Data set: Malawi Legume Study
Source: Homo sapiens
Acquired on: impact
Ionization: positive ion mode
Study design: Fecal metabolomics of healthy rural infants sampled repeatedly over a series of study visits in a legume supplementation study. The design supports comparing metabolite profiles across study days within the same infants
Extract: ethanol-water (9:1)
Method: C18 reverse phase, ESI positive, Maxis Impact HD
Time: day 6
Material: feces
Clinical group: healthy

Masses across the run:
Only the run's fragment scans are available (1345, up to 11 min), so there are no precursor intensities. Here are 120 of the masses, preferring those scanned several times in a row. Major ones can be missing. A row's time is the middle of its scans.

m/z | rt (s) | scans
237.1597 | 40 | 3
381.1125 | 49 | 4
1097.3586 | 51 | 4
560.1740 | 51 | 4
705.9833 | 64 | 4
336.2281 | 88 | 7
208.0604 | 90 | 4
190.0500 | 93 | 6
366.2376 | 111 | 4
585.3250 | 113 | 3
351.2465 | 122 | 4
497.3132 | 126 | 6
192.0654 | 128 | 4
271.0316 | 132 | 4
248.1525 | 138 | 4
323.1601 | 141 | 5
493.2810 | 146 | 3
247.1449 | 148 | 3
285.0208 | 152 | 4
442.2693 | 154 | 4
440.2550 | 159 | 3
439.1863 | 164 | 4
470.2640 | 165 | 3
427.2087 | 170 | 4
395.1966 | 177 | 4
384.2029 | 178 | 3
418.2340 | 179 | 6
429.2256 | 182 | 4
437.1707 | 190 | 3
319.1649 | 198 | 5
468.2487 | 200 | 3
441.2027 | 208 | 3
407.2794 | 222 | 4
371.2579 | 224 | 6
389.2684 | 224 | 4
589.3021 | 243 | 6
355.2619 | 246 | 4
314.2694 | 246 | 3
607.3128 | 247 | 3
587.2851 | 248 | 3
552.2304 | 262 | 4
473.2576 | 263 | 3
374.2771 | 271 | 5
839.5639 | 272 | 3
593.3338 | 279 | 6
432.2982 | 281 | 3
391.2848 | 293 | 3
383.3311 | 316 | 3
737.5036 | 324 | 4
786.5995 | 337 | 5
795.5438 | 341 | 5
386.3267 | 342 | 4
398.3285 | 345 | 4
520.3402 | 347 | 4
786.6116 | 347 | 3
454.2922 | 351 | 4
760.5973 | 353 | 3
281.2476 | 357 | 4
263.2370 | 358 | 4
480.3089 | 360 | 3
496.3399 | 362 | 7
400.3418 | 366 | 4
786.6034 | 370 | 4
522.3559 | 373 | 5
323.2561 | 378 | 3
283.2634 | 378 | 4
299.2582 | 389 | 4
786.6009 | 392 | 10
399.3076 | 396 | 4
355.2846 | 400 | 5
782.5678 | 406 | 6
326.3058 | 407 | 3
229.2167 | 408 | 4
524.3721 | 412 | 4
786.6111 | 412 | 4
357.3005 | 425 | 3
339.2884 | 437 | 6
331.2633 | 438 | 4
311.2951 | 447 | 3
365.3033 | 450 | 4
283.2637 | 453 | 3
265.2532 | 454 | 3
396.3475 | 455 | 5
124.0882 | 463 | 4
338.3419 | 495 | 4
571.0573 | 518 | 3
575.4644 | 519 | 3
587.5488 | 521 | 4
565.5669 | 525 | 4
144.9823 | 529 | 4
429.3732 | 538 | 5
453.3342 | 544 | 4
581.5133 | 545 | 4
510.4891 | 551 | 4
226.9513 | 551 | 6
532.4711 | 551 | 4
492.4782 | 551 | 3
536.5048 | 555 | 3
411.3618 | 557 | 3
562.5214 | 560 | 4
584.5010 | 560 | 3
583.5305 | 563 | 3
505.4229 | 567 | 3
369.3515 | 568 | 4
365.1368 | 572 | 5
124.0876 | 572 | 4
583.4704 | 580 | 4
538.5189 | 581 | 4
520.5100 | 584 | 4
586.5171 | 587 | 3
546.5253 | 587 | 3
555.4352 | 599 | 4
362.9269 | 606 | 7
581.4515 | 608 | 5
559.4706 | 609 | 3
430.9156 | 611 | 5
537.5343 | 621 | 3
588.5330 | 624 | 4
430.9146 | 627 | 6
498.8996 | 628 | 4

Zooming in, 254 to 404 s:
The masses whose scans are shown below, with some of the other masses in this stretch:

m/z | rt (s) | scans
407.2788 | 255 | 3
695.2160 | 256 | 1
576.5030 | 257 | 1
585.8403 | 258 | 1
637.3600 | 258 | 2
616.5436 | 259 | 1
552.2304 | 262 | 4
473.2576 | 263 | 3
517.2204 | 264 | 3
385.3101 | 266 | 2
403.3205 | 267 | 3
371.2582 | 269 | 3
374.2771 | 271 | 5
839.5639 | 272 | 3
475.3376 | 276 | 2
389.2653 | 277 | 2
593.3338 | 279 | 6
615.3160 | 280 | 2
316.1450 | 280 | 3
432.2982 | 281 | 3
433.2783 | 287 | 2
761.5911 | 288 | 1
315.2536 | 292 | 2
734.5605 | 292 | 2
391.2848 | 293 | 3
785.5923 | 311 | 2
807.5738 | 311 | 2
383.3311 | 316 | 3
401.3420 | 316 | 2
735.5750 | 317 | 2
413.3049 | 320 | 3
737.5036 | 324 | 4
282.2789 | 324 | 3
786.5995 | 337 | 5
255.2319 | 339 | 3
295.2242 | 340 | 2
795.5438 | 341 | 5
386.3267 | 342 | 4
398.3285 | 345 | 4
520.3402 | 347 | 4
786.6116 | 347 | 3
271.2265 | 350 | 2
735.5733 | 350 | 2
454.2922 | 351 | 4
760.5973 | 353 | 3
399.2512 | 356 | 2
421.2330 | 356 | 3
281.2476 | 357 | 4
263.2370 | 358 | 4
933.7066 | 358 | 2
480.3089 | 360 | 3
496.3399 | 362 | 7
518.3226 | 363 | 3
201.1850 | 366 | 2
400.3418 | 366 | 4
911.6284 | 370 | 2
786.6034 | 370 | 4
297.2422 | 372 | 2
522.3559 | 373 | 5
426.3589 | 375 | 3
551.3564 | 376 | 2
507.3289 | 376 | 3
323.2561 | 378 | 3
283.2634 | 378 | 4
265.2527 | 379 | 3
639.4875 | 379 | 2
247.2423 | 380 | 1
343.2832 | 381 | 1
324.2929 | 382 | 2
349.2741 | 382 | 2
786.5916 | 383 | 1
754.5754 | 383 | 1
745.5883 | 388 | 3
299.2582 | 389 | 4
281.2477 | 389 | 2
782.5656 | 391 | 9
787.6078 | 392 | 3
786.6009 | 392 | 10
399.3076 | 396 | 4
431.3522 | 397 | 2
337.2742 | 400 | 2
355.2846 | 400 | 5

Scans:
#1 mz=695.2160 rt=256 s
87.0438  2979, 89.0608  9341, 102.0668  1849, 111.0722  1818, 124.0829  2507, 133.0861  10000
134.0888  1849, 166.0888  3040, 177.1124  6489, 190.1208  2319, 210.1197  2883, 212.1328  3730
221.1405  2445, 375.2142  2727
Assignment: Fragments with one fitting formula: 102.0668 C3H8N3O+, 89.0608 C4H9O2+, 87.0438 C4H7O2+. Often a marker: 89.0608 (polyethylene glycol unit); isomers are possible. Formula: undetermined. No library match.

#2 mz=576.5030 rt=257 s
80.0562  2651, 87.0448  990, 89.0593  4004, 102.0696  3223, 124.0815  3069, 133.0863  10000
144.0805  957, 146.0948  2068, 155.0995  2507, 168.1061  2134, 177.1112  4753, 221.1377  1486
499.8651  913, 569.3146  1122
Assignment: Fragments with one fitting formula: 133.0863 C6H13O3+, 87.0448 C4H7O2+. Often a marker: 133.0863 (polyethylene glycol unit); isomers are possible. Formula: undetermined. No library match.

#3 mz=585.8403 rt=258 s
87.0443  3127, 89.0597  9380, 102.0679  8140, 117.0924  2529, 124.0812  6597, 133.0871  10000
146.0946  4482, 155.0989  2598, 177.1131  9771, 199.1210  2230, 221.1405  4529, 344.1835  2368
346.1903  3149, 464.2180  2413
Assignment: Fragments with one fitting formula: 133.0871 C6H13O3+, 89.0597 C4H9O2+, 87.0443 C4H7O2+. Often a marker: 133.0871 (polyethylene glycol unit), 89.0597 (polyethylene glycol unit); isomers are possible. Formula: undetermined. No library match.

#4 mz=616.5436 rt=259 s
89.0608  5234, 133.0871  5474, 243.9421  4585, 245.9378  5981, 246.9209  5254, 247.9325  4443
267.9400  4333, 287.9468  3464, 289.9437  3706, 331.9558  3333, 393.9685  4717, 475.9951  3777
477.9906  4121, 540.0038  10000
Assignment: Likely inorganic or metal-containing ion. Estimated probability 0.65.

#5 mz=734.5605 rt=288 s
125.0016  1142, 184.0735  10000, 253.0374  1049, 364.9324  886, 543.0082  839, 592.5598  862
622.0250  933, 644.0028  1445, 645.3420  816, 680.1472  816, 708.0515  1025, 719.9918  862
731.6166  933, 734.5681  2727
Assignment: Formula: undetermined. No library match.

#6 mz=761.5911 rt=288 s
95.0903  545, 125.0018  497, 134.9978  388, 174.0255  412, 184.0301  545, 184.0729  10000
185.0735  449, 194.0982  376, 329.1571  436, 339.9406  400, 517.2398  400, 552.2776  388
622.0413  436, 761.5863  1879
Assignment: Ion formula probably C42H83NO8P+. What was isolated is the M+1 isotope of that ion. Estimated probability 0.58.

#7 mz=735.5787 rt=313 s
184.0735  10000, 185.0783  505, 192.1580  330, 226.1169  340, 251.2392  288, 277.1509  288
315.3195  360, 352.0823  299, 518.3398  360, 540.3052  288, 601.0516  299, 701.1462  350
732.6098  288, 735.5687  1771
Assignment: A weak lead: SM 38:4;O2, C43H81N2O6P, [M+H-H2O]+. Estimated probability 0.64.
Annotated peaks: 184.0735 C5H15NO4P+

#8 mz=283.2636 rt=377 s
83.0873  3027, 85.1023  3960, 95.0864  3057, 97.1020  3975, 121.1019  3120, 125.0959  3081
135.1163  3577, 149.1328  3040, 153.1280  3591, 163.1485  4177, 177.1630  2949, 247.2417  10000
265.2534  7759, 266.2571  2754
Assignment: Ion formula C18H35O2+; adduct and structure open. Estimated probability 1.00.
Annotated peaks: 85.1023 C6H13+; 95.0864 C7H11+; 97.1020 C7H13+; 121.1019 C9H13+; 125.0959 C8H13O+; 149.1328 C11H17+; 153.1280 C10H17O+; 265.2534 C18H33O+ loss of H2O

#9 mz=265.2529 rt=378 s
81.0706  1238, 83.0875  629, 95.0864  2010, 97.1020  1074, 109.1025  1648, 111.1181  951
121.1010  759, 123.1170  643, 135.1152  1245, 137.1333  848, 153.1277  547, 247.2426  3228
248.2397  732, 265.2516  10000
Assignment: Precursor loses H2O to 247.2426. Fragments with one fitting formula: 137.1333 C10H17+, 123.1170 C9H15+, 121.1010 C9H13+, 97.1020 C7H13+, 95.0864 C7H11+, 81.0706 C6H9+. Formula: undetermined. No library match.

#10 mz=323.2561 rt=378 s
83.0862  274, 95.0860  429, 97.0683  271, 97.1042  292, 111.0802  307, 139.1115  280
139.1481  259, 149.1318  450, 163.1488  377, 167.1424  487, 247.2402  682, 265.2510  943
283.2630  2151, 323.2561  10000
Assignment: Ion formula probably C18H36NaO3+.

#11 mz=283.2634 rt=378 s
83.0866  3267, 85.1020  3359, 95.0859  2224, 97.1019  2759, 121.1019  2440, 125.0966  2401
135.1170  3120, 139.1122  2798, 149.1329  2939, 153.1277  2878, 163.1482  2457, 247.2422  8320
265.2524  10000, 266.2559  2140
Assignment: Ion formula C18H35O2+; adduct and structure open. Estimated probability 1.00.
Annotated peaks: 83.0866 C6H11+; 85.1020 C6H13+; 95.0859 C7H11+; 97.1019 C7H13+; 121.1019 C9H13+; 125.0966 C8H13O+; 135.1170 C10H15+; 139.1122 C9H15O+; 149.1329 C11H17+; 153.1277 C10H17O+; 247.2422 C18H31+ loss of 2 H2O

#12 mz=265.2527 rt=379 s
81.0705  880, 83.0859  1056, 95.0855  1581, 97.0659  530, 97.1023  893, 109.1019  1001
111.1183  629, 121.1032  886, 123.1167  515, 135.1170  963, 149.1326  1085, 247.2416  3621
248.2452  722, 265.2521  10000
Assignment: Ion formula C18H33O+; adduct and structure open. Estimated probability 1.00. Likely class: Fatty Acyls.
Annotated peaks: 81.0705 C6H9+; 83.0859 C6H11+; 95.0855 C7H11+; 97.0659 C6H9O+; 97.1023 C7H13+; 109.1019 C8H13+; 111.1183 C8H15+; 123.1167 C9H15+; 135.1170 C10H15+; 149.1326 C11H17+; 265.2521 C18H33O+ precursor

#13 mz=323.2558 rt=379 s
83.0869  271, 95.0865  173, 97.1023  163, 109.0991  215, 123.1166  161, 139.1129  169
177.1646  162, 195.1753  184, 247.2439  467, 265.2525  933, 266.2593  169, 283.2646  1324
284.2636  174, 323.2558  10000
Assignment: Ion formula probably C18H36NaO3+. Estimated probability 0.85.
Annotated peaks: 95.0865 C7H11+; 97.1023 C7H13+; 123.1166 C9H15+; 139.1129 C9H15O+; 177.1646 C13H21+; 195.1753 C13H23O+; 247.2439 C18H31+; 283.2646 C18H35O2+ loss of HNaO; 323.2558 C18H36NaO3+ precursor

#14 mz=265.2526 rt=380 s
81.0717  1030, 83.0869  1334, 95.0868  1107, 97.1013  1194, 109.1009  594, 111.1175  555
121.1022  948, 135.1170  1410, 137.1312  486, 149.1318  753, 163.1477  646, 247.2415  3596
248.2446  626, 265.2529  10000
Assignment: Likely formula C18H34O2 ([M+H-H2O]+, ion C18H33O+). This scan alone may not settle the call. Estimated probability 0.78.
Annotated peaks: 83.0869 C6H11+; 95.0868 C7H11+; 97.1013 C7H13+; 109.1009 C8H13+; 111.1175 C8H15+; 121.1022 C9H13+; 135.1170 C10H15+; 265.2529 C18H33O+ precursor

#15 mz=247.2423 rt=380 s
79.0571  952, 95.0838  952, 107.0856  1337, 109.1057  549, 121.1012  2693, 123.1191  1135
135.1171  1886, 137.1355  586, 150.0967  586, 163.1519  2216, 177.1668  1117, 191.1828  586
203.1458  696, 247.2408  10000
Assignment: Comes out with scan 14, and the two masses fit one molecule, C18H34O2, as [M+H-H2O]+ there and [M+H-2H2O]+ here. Without that clue: Fragments with one fitting formula: 135.1171 C10H15+, 121.1012 C9H13+, 107.0856 C8H11+. Formula: undetermined. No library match.

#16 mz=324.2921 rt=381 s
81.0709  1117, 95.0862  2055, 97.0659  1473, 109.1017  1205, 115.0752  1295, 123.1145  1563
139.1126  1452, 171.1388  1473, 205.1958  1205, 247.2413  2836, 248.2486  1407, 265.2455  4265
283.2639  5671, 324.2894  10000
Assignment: Fragments with one fitting formula: 171.1388 C10H19O2+, 139.1126 C9H15O+, 109.1017 C8H13+, 95.0862 C7H11+. Formula: undetermined. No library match.

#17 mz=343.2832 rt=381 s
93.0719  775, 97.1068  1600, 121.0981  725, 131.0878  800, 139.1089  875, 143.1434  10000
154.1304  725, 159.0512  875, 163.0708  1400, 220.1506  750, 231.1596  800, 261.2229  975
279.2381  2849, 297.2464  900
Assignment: Ion formula probably C20H39O4+. This scan alone may not settle the call. Estimated probability 0.85.
Annotated peaks: 143.1434 C9H19O+; 231.1596 C12H23O4+; 261.2229 C18H29O+

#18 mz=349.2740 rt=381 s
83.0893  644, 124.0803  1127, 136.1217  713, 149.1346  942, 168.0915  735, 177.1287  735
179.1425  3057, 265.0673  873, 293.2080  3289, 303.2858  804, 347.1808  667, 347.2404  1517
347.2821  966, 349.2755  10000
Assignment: Ion formula C22H37O3+; adduct and structure open. This scan alone may not settle the call.

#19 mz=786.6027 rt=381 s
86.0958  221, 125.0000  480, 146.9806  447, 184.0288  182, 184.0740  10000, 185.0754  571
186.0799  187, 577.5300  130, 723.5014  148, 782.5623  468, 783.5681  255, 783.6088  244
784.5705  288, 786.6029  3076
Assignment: Ion formula probably C44H85NO8P+. Estimated probability 0.79. Likely class: Glycerophospholipids. This scan alone may not settle the call.
Annotated peaks: 125.0000 C2H6O4P+; 184.0740 C5H15NO4P+; 786.6029 C44H85NO8P+ precursor

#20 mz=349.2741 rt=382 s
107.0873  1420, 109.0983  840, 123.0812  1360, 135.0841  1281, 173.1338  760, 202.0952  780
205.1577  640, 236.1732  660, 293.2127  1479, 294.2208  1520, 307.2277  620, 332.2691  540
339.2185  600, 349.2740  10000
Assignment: Ion formula C22H37O3+; adduct and structure open.

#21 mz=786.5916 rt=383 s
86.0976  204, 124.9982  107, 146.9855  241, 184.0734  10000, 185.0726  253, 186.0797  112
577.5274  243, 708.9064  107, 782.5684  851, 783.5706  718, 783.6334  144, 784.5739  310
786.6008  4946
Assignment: Likely the lipid PC 36:3 (C44H82NO8P, [M+H]+). What was isolated is the M+2 isotope of that ion. Estimated probability 0.73.

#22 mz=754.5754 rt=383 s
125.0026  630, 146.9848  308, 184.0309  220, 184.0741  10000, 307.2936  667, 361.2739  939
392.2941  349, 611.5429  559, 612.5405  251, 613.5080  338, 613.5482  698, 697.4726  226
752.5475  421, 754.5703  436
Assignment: Ion formula probably C43H81NO7P+.
Annotated peaks: 184.0741 C5H15NO4P+; 361.2739 C23H37O3+; 611.5429 C41H71O3+; 754.5703 C43H81NO7P+ precursor

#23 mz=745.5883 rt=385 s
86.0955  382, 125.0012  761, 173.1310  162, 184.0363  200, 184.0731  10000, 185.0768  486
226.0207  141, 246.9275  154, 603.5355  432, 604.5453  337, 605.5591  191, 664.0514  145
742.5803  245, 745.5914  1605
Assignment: Likely formula C41H81N2O7P ([M+H]+, ion C41H82N2O7P+). This scan alone may not settle the call. Estimated probability 0.72.
Annotated peaks: 125.0012 C2H6O4P+; 184.0731 C5H15NO4P+; 745.5914 C41H82N2O7P+ precursor

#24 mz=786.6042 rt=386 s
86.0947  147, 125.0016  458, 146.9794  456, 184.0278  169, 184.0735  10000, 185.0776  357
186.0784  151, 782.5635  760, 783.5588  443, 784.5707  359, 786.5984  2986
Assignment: Ion formula probably C44H85NO8P+. Estimated probability 0.80. Likely class: Glycerophospholipids. This scan alone may not settle the call.
Annotated peaks: 184.0735 C5H15NO4P+; 786.5984 C44H85NO8P+ precursor

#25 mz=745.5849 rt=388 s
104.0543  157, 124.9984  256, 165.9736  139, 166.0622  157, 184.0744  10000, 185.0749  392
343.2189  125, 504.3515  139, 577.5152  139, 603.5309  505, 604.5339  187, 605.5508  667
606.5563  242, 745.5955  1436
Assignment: Likely formula C41H81N2O7P ([M+H]+, ion C41H82N2O7P+). Estimated probability 0.77.
Annotated peaks: 184.0744 C5H15NO4P+; 745.5955 C41H82N2O7P+ precursor

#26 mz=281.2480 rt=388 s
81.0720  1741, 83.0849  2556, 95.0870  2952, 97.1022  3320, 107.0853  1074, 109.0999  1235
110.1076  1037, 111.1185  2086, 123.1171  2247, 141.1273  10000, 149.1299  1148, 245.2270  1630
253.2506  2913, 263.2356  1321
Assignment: Ion formula C18H33O2+; adduct and structure open. This scan alone may not settle the call. Estimated probability 0.97.
Annotated peaks: 83.0849 C6H11+; 97.1022 C7H13+; 107.0853 C8H11+; 123.1171 C9H15+; 141.1273 C9H17O+; 245.2270 C18H29+ loss of 2 H2O

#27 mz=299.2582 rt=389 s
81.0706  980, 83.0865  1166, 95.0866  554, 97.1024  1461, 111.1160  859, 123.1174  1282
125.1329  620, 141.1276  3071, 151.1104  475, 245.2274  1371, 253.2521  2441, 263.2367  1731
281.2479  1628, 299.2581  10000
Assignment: Likely formula C18H34O3 ([M+H]+, ion C18H35O3+). Estimated probability 0.89. Likely class: Fatty Acyls.
Annotated peaks: 81.0706 C6H9+; 83.0865 C6H11+; 95.0866 C7H11+; 97.1024 C7H13+; 123.1174 C9H15+; 125.1329 C9H17+; 141.1276 C9H17O+; 245.2274 C18H29+ loss of 3 H2O; 281.2479 C18H33O2+ loss of H2O; 299.2581 C18H35O3+ precursor
Possible structures for C18H34O3 [M+H]+ (probability): 10-Oxooctadecanoic acid, CCCCCCCCC(=O)CCCCCCCCC(=O)O (26%); FA 18:1+1O, CCCCCCCCC1OC1CCCCCCCC(=O)O (5%); other (69%)

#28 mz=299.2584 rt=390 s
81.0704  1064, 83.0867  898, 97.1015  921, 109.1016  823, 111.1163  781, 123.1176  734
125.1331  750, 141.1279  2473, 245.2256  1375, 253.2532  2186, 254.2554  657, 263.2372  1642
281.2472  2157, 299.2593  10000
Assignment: Likely formula C18H34O3 ([M+H]+, ion C18H35O3+). Estimated probability 0.88.
Annotated peaks: 81.0704 C6H9+; 83.0867 C6H11+; 97.1015 C7H13+; 109.1016 C8H13+; 123.1176 C9H15+; 125.1331 C9H17+; 141.1279 C9H17O+; 253.2532 C17H33O+ loss of CH2O2; 263.2372 C18H31O+ loss of 2 H2O; 299.2593 C18H35O3+ precursor
Possible structures for C18H34O3 [M+H]+ (probability): 10-Oxooctadecanoic acid, CCCCCCCCC(=O)CCCCCCCCC(=O)O (26%); FA 18:1+1O, CCCCCCCCC1OC1CCCCCCCC(=O)O (5%); other (69%)

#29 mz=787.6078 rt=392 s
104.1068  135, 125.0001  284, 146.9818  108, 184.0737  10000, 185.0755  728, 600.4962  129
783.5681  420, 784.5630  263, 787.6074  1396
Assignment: Ion formula probably C44H85NO8P+. Estimated probability 0.87. Likely class: Glycerophospholipids. What was isolated is the M+1 isotope of that ion.

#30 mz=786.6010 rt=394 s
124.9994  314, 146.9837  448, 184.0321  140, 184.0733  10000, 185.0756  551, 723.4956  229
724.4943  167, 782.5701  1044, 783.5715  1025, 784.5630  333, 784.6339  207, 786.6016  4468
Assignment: Ion formula probably C44H85NO8P+. Estimated probability 0.84. Likely class: Glycerophospholipids. This scan alone may not settle the call.
Annotated peaks: 184.0733 C5H15NO4P+; 786.6016 C44H85NO8P+ precursor

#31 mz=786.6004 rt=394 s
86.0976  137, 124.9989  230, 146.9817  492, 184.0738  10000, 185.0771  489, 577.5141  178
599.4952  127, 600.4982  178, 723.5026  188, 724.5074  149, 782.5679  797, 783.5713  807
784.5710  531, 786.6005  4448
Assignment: Ion formula probably C44H85NO8P+. Estimated probability 0.85. Likely class: Glycerophospholipids. This scan alone may not settle the call.
Annotated peaks: 184.0738 C5H15NO4P+; 786.6005 C44H85NO8P+ precursor

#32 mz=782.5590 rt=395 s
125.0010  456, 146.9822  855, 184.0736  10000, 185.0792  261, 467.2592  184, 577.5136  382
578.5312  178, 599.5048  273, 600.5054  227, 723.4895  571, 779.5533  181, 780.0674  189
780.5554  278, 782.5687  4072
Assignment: A weak lead: PC 36:5, C44H78NO8P, [M+H]+. What was isolated is the M+2 isotope of that ion. Estimated probability 0.67.

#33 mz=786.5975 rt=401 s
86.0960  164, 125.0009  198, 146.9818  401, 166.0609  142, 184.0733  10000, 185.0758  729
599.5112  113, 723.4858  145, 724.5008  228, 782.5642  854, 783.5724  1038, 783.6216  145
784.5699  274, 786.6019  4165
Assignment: Ion formula probably C44H85NO8P+. Estimated probability 0.80. Likely class: Glycerophospholipids. This scan alone may not settle the call.
Annotated peaks: 184.0733 C5H15NO4P+; 786.6019 C44H85NO8P+ precursor

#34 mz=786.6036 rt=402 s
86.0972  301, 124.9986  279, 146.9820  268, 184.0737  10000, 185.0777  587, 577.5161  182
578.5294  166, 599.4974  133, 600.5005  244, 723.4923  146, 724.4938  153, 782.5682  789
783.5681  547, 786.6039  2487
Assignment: Ion formula probably C44H85NO8P+. This scan alone may not settle the call. Estimated probability 0.80.
Annotated peaks: 184.0737 C5H15NO4P+; 786.6039 C44H85NO8P+ precursor

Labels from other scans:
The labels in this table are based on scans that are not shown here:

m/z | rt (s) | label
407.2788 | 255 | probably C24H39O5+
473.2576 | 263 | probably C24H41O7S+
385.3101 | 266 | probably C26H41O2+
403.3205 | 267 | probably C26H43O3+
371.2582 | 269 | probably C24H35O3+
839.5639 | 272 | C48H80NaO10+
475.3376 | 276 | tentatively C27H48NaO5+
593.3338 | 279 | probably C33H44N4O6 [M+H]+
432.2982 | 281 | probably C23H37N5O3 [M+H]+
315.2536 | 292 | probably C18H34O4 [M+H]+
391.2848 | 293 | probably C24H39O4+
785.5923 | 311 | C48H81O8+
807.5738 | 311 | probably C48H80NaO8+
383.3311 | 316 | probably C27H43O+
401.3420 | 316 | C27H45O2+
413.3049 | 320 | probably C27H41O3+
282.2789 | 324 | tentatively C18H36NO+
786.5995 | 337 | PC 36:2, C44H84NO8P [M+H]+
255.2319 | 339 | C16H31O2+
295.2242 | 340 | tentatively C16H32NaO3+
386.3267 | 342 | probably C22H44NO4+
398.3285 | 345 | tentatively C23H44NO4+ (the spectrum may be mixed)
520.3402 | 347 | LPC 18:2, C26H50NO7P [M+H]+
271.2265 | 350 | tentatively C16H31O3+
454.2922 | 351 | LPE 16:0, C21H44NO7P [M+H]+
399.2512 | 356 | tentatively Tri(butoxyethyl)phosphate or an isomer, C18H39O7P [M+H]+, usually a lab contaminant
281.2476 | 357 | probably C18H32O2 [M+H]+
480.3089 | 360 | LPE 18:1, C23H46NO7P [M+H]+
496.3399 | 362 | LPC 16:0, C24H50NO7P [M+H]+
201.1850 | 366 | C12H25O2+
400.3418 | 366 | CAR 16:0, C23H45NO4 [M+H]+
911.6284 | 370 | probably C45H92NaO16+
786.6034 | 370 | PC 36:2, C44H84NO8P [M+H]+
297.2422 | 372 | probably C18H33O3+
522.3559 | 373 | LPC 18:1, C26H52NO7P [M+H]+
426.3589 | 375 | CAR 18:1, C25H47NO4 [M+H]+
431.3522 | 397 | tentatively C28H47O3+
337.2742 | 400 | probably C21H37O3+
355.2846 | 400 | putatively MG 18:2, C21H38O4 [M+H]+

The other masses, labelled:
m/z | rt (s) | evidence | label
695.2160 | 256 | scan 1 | unknown
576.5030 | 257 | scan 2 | unknown
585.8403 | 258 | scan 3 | unknown
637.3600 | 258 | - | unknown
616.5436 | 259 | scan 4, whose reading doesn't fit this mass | unknown
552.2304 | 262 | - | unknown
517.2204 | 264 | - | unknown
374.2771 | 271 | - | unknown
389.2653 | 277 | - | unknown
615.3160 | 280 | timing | probably [M+Na]+ of the molecule that gives 593.3338 (C33H44N4O6)
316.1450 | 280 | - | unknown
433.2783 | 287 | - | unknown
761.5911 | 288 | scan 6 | perhaps an isotope peak of C42H83NO8P+
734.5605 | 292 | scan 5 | unknown
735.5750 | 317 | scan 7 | tentatively SM 38:4;O2, C43H81N2O6P [M+H-H2O]+
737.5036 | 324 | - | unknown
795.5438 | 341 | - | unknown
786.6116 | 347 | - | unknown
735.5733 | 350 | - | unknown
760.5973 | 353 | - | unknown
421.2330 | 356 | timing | probably [M+Na]+ of the molecule that gives 399.2512 (tentatively Tri(butoxyethyl)phosphate or an isomer), usually a lab contaminant
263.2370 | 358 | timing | probably [M+H-H2O]+ of the molecule that gives 281.2476 (C18H32O2)
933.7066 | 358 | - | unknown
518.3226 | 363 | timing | probably [M+Na]+ of the molecule that gives 496.3399 (LPC 16:0)
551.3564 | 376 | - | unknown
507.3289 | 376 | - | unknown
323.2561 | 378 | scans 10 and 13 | tentatively C18H36NaO3+
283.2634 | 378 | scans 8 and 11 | C18H35O2+
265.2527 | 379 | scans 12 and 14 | probably C18H34O2 [M+H-H2O]+
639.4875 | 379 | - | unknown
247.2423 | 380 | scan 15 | unknown
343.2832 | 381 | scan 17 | tentatively C20H39O4+
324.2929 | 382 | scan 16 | unknown
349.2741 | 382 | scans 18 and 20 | probably C22H37O3+
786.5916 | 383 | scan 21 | perhaps an isotope peak of C44H83NO8P+
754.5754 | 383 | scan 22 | tentatively C43H81NO7P+
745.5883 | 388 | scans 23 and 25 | probably C41H81N2O7P [M+H]+
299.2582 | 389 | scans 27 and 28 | probably C18H34O3 [M+H]+
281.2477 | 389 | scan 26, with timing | probably [M+H-H2O]+ of the molecule that gives 299.2582 (C18H34O3)
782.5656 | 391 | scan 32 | perhaps an isotope peak of C44H79NO8P+
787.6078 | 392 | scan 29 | perhaps an isotope peak of C44H85NO8P+
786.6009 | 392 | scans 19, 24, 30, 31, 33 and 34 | tentatively C44H85NO8P+
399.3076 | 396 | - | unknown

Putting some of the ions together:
- At 279 s, 2 masses probably come from one molecule, C33H44N4O6: 593.3338 [M+H]+ and 615.3160 [M+Na]+.
- At 356 s, 2 masses probably come from one molecule, tentatively Tri(butoxyethyl)phosphate or an isomer (C18H39O7P), usually a lab contaminant: 399.2512 [M+H]+ and 421.2330 [M+Na]+.
- At 357 s, 2 masses probably come from one molecule, C18H32O2: 281.2476 [M+H]+ and 263.2370 [M+H-H2O]+.
- At 362 s, 2 masses probably come from one molecule, LPC 16:0 (C24H50NO7P): 496.3399 [M+H]+ and 518.3226 [M+Na]+.
- At 389 s, 2 masses probably come from one molecule, C18H34O3: 299.2582 [M+H]+ and 281.2477 [M+H-H2O]+.